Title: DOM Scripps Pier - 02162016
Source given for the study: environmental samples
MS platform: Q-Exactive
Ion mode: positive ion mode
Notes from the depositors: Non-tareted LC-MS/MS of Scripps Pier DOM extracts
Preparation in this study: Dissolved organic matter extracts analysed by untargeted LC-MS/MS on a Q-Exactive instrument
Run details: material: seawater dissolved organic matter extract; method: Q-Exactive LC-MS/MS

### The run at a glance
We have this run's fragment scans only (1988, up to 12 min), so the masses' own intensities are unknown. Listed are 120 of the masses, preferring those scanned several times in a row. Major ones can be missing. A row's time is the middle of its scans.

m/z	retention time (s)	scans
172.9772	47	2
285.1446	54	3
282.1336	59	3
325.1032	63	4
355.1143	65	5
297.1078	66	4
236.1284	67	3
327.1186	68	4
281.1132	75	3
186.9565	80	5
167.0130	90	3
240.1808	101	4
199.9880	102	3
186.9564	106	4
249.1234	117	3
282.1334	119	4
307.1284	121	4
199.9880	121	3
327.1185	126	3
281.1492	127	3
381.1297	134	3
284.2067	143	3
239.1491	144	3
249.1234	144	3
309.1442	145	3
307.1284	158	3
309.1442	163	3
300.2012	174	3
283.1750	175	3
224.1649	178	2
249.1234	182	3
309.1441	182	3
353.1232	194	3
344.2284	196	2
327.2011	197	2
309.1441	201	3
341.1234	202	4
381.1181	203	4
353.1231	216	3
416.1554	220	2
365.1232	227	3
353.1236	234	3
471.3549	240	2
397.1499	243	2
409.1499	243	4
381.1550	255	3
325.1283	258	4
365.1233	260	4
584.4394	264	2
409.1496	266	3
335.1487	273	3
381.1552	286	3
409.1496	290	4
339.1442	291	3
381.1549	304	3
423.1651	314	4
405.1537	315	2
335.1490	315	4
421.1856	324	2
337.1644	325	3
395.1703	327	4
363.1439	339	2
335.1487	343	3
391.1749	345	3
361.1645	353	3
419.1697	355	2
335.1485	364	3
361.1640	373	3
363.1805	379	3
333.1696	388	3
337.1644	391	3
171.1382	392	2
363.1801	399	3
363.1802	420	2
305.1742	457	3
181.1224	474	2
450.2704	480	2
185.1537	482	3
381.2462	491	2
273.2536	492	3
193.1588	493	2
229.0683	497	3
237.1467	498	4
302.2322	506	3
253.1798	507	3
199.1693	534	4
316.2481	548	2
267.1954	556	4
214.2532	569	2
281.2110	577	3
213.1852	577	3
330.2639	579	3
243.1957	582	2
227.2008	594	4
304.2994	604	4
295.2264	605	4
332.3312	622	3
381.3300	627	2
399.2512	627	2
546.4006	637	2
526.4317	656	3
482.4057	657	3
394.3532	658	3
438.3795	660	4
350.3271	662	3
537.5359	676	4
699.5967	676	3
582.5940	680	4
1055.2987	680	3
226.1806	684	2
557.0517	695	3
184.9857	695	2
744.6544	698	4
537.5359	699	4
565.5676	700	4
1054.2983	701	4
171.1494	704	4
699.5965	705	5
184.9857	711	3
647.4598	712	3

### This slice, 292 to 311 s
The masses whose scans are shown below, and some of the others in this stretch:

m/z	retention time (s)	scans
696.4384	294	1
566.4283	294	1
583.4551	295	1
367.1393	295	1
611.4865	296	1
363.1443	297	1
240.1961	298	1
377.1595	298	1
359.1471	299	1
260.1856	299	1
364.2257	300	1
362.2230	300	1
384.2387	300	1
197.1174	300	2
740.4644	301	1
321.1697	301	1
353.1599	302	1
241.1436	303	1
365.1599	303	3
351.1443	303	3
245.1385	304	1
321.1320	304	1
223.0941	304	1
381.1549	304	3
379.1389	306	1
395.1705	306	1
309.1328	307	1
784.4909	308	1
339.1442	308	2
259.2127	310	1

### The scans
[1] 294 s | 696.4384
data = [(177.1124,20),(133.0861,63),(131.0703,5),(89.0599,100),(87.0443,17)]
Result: [M+NH4]+ of C30H62O16, probably HO-PEG15-OH, OCCOCCOCCOCCOCCOCCOCCOCCOCCOCCOCCOCCOCCOCCOCCO. Confidence 0.89.
Ranked candidates for C30H62O16 [M+NH4]+: HO-PEG15-OH, OCCOCCOCCOCCOCCOCCOCCOCCOCCOCCOCCOCCOCCOCCOCCO, p=0.89; none of these, p=0.11
Peak formulas, by exact mass: 87.0443 C4H7O2+; 89.0599 C4H9O2+; 131.0703 C6H11O3+; 133.0861 C6H13O3+; 177.1124 C8H17O4+

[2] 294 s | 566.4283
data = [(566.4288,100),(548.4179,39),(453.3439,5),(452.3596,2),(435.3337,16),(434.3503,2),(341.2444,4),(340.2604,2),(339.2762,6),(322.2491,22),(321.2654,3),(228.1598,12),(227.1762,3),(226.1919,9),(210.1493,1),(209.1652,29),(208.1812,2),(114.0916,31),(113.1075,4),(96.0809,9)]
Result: Tentatively O=C1CCCCCNC(=O)CCCCCNC(=O)CCCCCNC(=O)CCCCCNC(=O)CCCCCN1 (C30H55N5O5, [M+H]+). Confidence 0.58.
Ranked candidates for C30H55N5O5 [M+H]+: O=C1CCCCCNC(=O)CCCCCNC(=O)CCCCCNC(=O)CCCCCNC(=O)CCCCCN1, p=0.58; none of these, p=0.42
Peak formulas, by exact mass: 96.0809 C6H10N+; 113.1075 C6H13N2+; 114.0916 C6H12NO+; 208.1812 C12H22N3+; 209.1652 C12H21N2O+; 226.1919 C12H24N3O+; 227.1762 C12H23N2O2+; 228.1598 C12H22NO3+; 322.2491 C18H32N3O2+; 339.2762 C18H35N4O2+; 340.2604 C18H34N3O3+; 341.2444 C18H33N2O4+; 434.3503 C24H44N5O2+; 435.3337 C24H43N4O3+; 452.3596 C24H46N5O3+; 453.3439 C24H45N4O4+; 548.4179 C30H54N5O4+; 566.4288 C30H56N5O5+ (precursor)

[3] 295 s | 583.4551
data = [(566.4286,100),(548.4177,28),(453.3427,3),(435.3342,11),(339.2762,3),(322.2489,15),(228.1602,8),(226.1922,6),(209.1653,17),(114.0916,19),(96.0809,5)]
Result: Elutes with scan 2, and together they fit one molecule, C30H55N5O5, as [M+H]+ there and [M+NH4]+ here. The ion is then C30H59N6O5+.
Ranked candidates for C30H55N5O5 [M+NH4]+: O=C1CCCCCNC(=O)CCCCCNC(=O)CCCCCNC(=O)CCCCCNC(=O)CCCCCN1, p=0.49; none of these, p=0.51
Peak formulas, by exact mass: 96.0809 C6H10N+; 114.0916 C6H12NO+; 209.1653 C12H21N2O+; 226.1922 C12H24N3O+; 228.1602 C12H22NO3+; 322.2489 C18H32N3O2+; 435.3342 C24H43N4O3+; 548.4177 C30H54N5O4+; 566.4286 C30H56N5O5+

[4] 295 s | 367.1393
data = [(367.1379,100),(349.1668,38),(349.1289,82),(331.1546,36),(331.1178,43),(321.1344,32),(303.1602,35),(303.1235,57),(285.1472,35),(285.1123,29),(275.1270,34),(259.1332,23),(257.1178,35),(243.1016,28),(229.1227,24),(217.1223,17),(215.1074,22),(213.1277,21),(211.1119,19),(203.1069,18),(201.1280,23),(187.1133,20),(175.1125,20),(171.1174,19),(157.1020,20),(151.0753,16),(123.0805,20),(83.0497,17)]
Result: Ion C18H23O8+, likely [M+H]+ of C18H22O8; structure open. Confidence 0.85.
Peak formulas, by exact mass: 83.0497 C5H7O+; 123.0805 C8H11O+; 151.0753 C9H11O2+; 157.1020 C12H13+; 171.1174 C13H15+; 175.1125 C12H15O+; 201.1280 C14H17O+; 203.1069 C13H15O2+; 211.1119 C15H15O+; 213.1277 C15H17O+; 215.1074 C14H15O2+; 217.1223 C14H17O2+; 229.1227 C15H17O2+; 243.1016 C15H15O3+; 257.1178 C16H17O3+; 259.1332 C16H19O3+; 285.1123 C17H17O4+; 303.1235 C17H19O5+; 321.1344 C17H21O6+; 331.1178 C18H19O6+; 349.1289 C18H21O7+; 367.1379 C18H23O8+ (precursor)

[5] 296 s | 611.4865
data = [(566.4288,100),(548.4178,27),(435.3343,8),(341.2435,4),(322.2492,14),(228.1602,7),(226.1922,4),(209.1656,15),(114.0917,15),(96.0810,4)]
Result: Losses from the precursor: C2H7N to 566.4288. Low-mass fragments fit 114.0917 C6H12NO+. No confident formula. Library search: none.

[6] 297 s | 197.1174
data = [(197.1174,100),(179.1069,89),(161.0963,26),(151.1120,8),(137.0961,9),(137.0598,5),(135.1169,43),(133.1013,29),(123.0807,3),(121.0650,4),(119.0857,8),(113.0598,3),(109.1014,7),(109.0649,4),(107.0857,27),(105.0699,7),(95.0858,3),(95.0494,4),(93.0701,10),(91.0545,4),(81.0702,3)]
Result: [M+H]+, C11H16O3, CC1(C)CC(O)CC2(C)OC(=O)C=C12, Loliolide [level 2].
Peak formulas, by exact mass: 81.0702 C6H9+; 91.0545 C7H7+; 93.0701 C7H9+; 95.0494 C6H7O+; 95.0858 C7H11+; 105.0699 C8H9+; 107.0857 C8H11+; 109.0649 C7H9O+; 109.1014 C8H13+; 113.0598 C6H9O2+; 119.0857 C9H11+; 121.0650 C8H9O+; 123.0807 C8H11O+; 133.1013 C10H13+; 135.1169 C10H15+; 137.0598 C8H9O2+; 137.0961 C9H13O+; 151.1120 C10H15O+; 161.0963 C11H13O+; 179.1069 C11H15O2+; 197.1174 C11H17O3+ (precursor)

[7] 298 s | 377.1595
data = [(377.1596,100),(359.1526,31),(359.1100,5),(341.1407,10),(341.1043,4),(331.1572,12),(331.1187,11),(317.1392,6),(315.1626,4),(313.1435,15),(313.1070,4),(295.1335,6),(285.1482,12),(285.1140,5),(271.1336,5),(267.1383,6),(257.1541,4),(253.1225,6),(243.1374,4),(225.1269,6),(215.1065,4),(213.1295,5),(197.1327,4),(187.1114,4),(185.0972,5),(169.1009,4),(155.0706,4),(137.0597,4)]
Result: Ion C20H25O7+, likely [M+H]+ of C20H24O7; structure open. Confidence 0.74.
Ranked candidates for C20H24O7 [M+H]+: Ailanthone, C=C1C(O)C2(O)OCC34C(CC5C(C)=CC(=O)C(O)C5(C)C23)OC(=O)CC14, p=0.06; CC1C(=O)OC2CC34C5CC(C(C)(C)C)C36CC(=O)OC6OC4(C(=O)O5)C21, p=0.05; Shinjudilactone, CC1=CC(=O)C(O)C2(C)C1CC1OC(=O)CC3C(C)C4(O)C(=O)OCC13C42, p=0.05; none of these, p=0.84
Peak formulas, by exact mass: 137.0597 C8H9O2+; 155.0706 C8H11O3+; 169.1009 C13H13+; 185.0972 C13H13O+; 187.1114 C13H15O+; 197.1327 C15H17+; 215.1065 C14H15O2+; 225.1269 C16H17O+; 243.1374 C16H19O2+; 253.1225 C17H17O2+; 257.1541 C17H21O2+; 267.1383 C18H19O2+; 271.1336 C17H19O3+; 285.1482 C18H21O3+; 295.1335 C19H19O3+; 313.1070 C18H17O5+; 313.1435 C19H21O4+; 317.1392 C18H21O5+; 331.1187 C18H19O6+; 377.1596 C20H25O7+ (precursor)

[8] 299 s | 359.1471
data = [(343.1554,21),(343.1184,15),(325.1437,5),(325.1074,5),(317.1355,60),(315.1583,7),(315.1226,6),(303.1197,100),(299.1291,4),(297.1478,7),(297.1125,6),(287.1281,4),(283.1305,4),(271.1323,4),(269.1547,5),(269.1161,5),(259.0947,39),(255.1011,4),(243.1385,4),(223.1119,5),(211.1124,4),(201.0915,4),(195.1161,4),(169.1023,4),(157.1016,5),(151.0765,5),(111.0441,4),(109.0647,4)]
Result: Ion formula probably C18H24NaO6+. Confidence 0.81.
Peak formulas, by exact mass: 111.0441 C6H7O2+; 151.0765 C9H11O2+; 157.1016 C12H13+; 223.1119 C16H15O+; 255.1011 C16H15O3+; 259.0947 C13H16NaO4+; 269.1161 C15H18NaO3+; 271.1323 C17H19O3+; 283.1305 C16H20NaO3+; 297.1478 C17H22NaO3+; 303.1197 C15H20NaO5+; 315.1583 C17H24NaO4+; 317.1355 C16H22NaO5+

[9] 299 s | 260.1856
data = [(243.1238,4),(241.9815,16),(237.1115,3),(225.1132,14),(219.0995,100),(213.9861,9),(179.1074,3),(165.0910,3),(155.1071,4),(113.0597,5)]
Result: Ion formula probably C13H26NO4+. This spectrum alone may not be enough to confirm it. Much of the strong signal is not assigned to this ion.

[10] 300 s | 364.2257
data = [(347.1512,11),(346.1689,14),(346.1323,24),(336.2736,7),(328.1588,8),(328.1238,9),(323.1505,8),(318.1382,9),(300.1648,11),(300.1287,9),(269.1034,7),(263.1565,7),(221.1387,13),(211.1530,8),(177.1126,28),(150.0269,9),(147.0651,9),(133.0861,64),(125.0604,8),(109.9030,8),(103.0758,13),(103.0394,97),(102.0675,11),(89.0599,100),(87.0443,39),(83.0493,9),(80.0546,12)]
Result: Low-mass fragments fit 133.0861 C6H13O3+, 125.0604 C7H9O2+, 103.0758 C5H11O2+, 103.0394 C4H7O3+, 89.0599 C4H9O2+, 87.0443 C4H7O2+, 83.0493 C5H7O+. Possible markers: 133.0861 (polyethylene glycol unit), 89.0599 (polyethylene glycol unit). No confident formula. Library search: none.

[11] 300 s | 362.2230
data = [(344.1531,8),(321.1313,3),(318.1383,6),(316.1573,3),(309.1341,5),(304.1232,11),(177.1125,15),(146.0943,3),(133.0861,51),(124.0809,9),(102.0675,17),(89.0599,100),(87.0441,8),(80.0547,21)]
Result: Low-mass fragments fit 133.0861 C6H13O3+, 89.0599 C4H9O2+, 87.0441 C4H7O2+. Possible markers: 133.0861 (polyethylene glycol unit), 89.0599 (polyethylene glycol unit). No confident formula. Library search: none.

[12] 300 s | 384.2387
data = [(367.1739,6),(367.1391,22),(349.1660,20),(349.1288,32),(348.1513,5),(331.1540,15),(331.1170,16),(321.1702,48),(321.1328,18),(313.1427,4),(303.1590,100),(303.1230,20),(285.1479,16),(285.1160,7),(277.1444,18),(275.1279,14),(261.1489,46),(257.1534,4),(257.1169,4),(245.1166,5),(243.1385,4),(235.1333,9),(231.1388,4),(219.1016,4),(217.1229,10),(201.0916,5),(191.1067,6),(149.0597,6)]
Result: Ion formula probably C20H34NO6+. Much of the strong signal is not assigned to this ion.

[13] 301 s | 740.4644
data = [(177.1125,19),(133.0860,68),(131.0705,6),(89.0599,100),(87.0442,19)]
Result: [M+NH4]+ of C32H66O17, probably HO-PEG16-OH, OCCOCCOCCOCCOCCOCCOCCOCCOCCOCCOCCOCCOCCOCCOCCOCCO. Confidence 0.83. Class: Organooxygen compounds.
Ranked candidates for C32H66O17 [M+NH4]+: HO-PEG16-OH, OCCOCCOCCOCCOCCOCCOCCOCCOCCOCCOCCOCCOCCOCCOCCOCCO, p=0.83; none of these, p=0.17
Peak formulas, by exact mass: 87.0442 C4H7O2+; 89.0599 C4H9O2+; 131.0705 C6H11O3+; 133.0860 C6H13O3+; 177.1125 C8H17O4+

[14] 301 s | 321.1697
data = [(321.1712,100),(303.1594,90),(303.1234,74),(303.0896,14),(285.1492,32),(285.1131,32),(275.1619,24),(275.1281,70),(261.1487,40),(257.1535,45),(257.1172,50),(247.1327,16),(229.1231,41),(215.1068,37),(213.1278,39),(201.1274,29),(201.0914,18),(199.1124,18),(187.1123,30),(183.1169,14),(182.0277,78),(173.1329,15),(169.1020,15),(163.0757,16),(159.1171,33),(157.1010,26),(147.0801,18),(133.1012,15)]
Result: Ion formula probably C18H25O5+. Confidence 0.82.
Peak formulas, by exact mass: 133.1012 C10H13+; 147.0801 C10H11O+; 157.1010 C12H13+; 159.1171 C12H15+; 163.0757 C10H11O2+; 169.1020 C13H13+; 173.1329 C13H17+; 183.1169 C14H15+; 187.1123 C13H15O+; 199.1124 C14H15O+; 201.0914 C13H13O2+; 201.1274 C14H17O+; 213.1278 C15H17O+; 215.1068 C14H15O2+; 229.1231 C15H17O2+; 247.1327 C15H19O3+; 257.1172 C16H17O3+; 257.1535 C17H21O2+; 261.1487 C16H21O3+; 275.1281 C16H19O4+; 285.1492 C18H21O3+; 303.1594 C18H23O4+; 321.1712 C18H25O5+ (precursor)

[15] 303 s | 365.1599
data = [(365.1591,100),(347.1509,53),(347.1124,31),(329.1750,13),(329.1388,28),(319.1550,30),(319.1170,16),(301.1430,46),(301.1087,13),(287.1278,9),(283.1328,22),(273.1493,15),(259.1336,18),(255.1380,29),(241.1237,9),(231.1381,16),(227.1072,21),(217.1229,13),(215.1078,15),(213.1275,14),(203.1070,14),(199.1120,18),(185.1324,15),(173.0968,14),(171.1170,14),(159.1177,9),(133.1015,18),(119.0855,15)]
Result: Ion C19H25O7+, likely [M+H]+ of C19H24O7; structure open. Confidence 0.89.
Peak formulas, by exact mass: 119.0855 C9H11+; 133.1015 C10H13+; 159.1177 C12H15+; 171.1170 C13H15+; 173.0968 C12H13O+; 185.1324 C14H17+; 199.1120 C14H15O+; 203.1070 C13H15O2+; 213.1275 C15H17O+; 215.1078 C14H15O2+; 217.1229 C14H17O2+; 227.1072 C15H15O2+; 231.1381 C15H19O2+; 241.1237 C16H17O2+; 255.1380 C17H19O2+; 259.1336 C16H19O3+; 273.1493 C17H21O3+; 283.1328 C18H19O3+; 287.1278 C17H19O4+; 301.1087 C17H17O5+; 301.1430 C18H21O4+; 319.1170 C17H19O6+; 319.1550 C18H23O5+; 329.1388 C19H21O5+; 347.1509 C19H23O6+; 365.1591 C19H25O7+ (precursor)

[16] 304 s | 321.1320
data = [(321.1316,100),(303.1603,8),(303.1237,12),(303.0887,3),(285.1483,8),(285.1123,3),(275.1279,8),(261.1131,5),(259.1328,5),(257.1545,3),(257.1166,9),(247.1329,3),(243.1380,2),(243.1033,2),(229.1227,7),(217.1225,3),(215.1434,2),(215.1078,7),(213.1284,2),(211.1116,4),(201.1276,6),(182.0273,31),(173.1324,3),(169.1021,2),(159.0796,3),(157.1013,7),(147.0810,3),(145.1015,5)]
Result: Ion formula probably C15H22NaO6+.

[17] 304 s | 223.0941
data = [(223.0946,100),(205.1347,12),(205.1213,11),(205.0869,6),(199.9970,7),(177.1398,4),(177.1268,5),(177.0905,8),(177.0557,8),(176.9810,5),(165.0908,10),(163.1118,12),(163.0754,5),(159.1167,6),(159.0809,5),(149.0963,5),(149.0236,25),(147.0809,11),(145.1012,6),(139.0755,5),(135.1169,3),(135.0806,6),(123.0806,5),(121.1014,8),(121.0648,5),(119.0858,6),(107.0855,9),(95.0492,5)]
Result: Ion formula probably C10H16NaO4+.

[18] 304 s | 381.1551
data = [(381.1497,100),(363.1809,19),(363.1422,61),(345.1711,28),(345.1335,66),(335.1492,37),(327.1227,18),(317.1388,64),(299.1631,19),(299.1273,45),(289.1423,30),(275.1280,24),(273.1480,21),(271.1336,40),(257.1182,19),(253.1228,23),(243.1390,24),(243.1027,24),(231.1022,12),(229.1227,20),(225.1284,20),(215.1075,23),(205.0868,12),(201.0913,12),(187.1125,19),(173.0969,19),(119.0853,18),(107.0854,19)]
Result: Losses from the precursor: 2 H2O to 345.1335, CH2O2 to 335.1492, 3 H2O to 327.1227, CH2O2 + H2O to 317.1388. Low-mass fragments fit 119.0853 C9H11+, 107.0854 C8H11+. No confident formula. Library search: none.

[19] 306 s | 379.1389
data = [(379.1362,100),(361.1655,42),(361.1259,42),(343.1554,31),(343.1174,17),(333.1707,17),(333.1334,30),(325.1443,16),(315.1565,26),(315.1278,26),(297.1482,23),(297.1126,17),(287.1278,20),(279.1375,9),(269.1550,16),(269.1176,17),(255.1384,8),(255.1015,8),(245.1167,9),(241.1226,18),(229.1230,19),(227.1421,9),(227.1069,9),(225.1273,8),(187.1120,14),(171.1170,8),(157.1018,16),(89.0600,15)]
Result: Losses from the precursor: 2 H2O to 343.1174, CH2O2 to 333.1334. Low-mass fragments fit 171.1170 C13H15+, 157.1018 C12H13+, 89.0600 C4H9O2+. Possible markers: 89.0600 (polyethylene glycol unit). No confident formula. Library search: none.

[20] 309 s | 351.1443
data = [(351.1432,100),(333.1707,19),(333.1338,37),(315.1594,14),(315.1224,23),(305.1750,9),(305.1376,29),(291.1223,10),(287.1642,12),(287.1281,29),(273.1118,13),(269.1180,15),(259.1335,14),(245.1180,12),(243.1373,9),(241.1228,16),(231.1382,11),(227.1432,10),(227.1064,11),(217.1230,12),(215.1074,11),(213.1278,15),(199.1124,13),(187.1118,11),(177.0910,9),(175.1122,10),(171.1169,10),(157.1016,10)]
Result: Ion C18H23O7+, likely [M+H]+ of C18H22O7; structure open. Confidence 0.86.
Peak formulas, by exact mass: 157.1016 C12H13+; 171.1169 C13H15+; 175.1122 C12H15O+; 177.0910 C11H13O2+; 187.1118 C13H15O+; 199.1124 C14H15O+; 213.1278 C15H17O+; 215.1074 C14H15O2+; 217.1230 C14H17O2+; 227.1064 C15H15O2+; 227.1432 C16H19O+; 231.1382 C15H19O2+; 241.1228 C16H17O2+; 245.1180 C15H17O3+; 259.1335 C16H19O3+; 269.1180 C17H17O3+; 273.1118 C16H17O4+; 287.1281 C17H19O4+; 291.1223 C16H19O5+; 305.1376 C17H21O5+; 315.1224 C18H19O5+; 333.1338 C18H21O6+; 351.1432 C18H23O7+ (precursor)

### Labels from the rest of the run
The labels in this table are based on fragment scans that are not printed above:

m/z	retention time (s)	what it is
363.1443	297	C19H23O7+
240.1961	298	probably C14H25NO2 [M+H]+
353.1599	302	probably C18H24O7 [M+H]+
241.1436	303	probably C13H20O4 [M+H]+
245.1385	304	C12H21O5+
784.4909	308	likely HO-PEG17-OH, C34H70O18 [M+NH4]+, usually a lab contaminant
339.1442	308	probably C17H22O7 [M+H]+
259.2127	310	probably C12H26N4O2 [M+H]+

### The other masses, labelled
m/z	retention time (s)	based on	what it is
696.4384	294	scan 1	likely HO-PEG15-OH, C30H62O16 [M+NH4]+, usually a lab contaminant
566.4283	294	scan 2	tentatively O=C1CCCCCNC(=O)CCCCCNC(=O)CCCCCNC(=O)CCCCCNC(=O)CCCCCN1, C30H55N5O5 [M+H]+, usually a lab contaminant
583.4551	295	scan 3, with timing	probably [M+NH4]+ of the molecule that gives 566.4283 (C30H55N5O5), usually a lab contaminant
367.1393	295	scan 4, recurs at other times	probably C18H22O8 [M+H]+ (perhaps background, or a peak's tail)
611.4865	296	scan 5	unassigned
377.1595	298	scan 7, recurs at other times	probably C20H24O7 [M+H]+ (perhaps background, or a peak's tail)
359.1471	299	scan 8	tentatively C18H24NaO6+
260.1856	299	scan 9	tentatively C13H26NO4+ (the spectrum may be mixed)
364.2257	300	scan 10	unassigned
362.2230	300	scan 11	unassigned
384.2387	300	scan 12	tentatively C20H34NO6+ (the spectrum may be mixed)
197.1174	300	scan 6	putatively Loliolide, C11H16O3 [M+H]+
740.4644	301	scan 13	likely HO-PEG16-OH, C32H66O17 [M+NH4]+, usually a lab contaminant
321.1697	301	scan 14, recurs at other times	tentatively C18H25O5+ (perhaps background, or a peak's tail)
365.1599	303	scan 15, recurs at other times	probably C19H24O7 [M+H]+ (perhaps background, or a peak's tail)
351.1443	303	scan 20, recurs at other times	probably C18H22O7 [M+H]+ (perhaps background, or a peak's tail)
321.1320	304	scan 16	tentatively C15H22NaO6+
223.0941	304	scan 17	tentatively C10H16NaO4+
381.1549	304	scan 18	unassigned
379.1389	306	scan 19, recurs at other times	unassigned (perhaps background, or a peak's tail)
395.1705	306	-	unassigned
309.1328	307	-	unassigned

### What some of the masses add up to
- At 294 s, 2 masses probably come from one molecule, tentatively O=C1CCCCCNC(=O)CCCCCNC(=O)CCCCCNC(=O)CCCCCNC(=O)CCCCCN1 (C30H55N5O5), usually a lab contaminant: 566.4283 [M+H]+ and 583.4551 [M+NH4]+.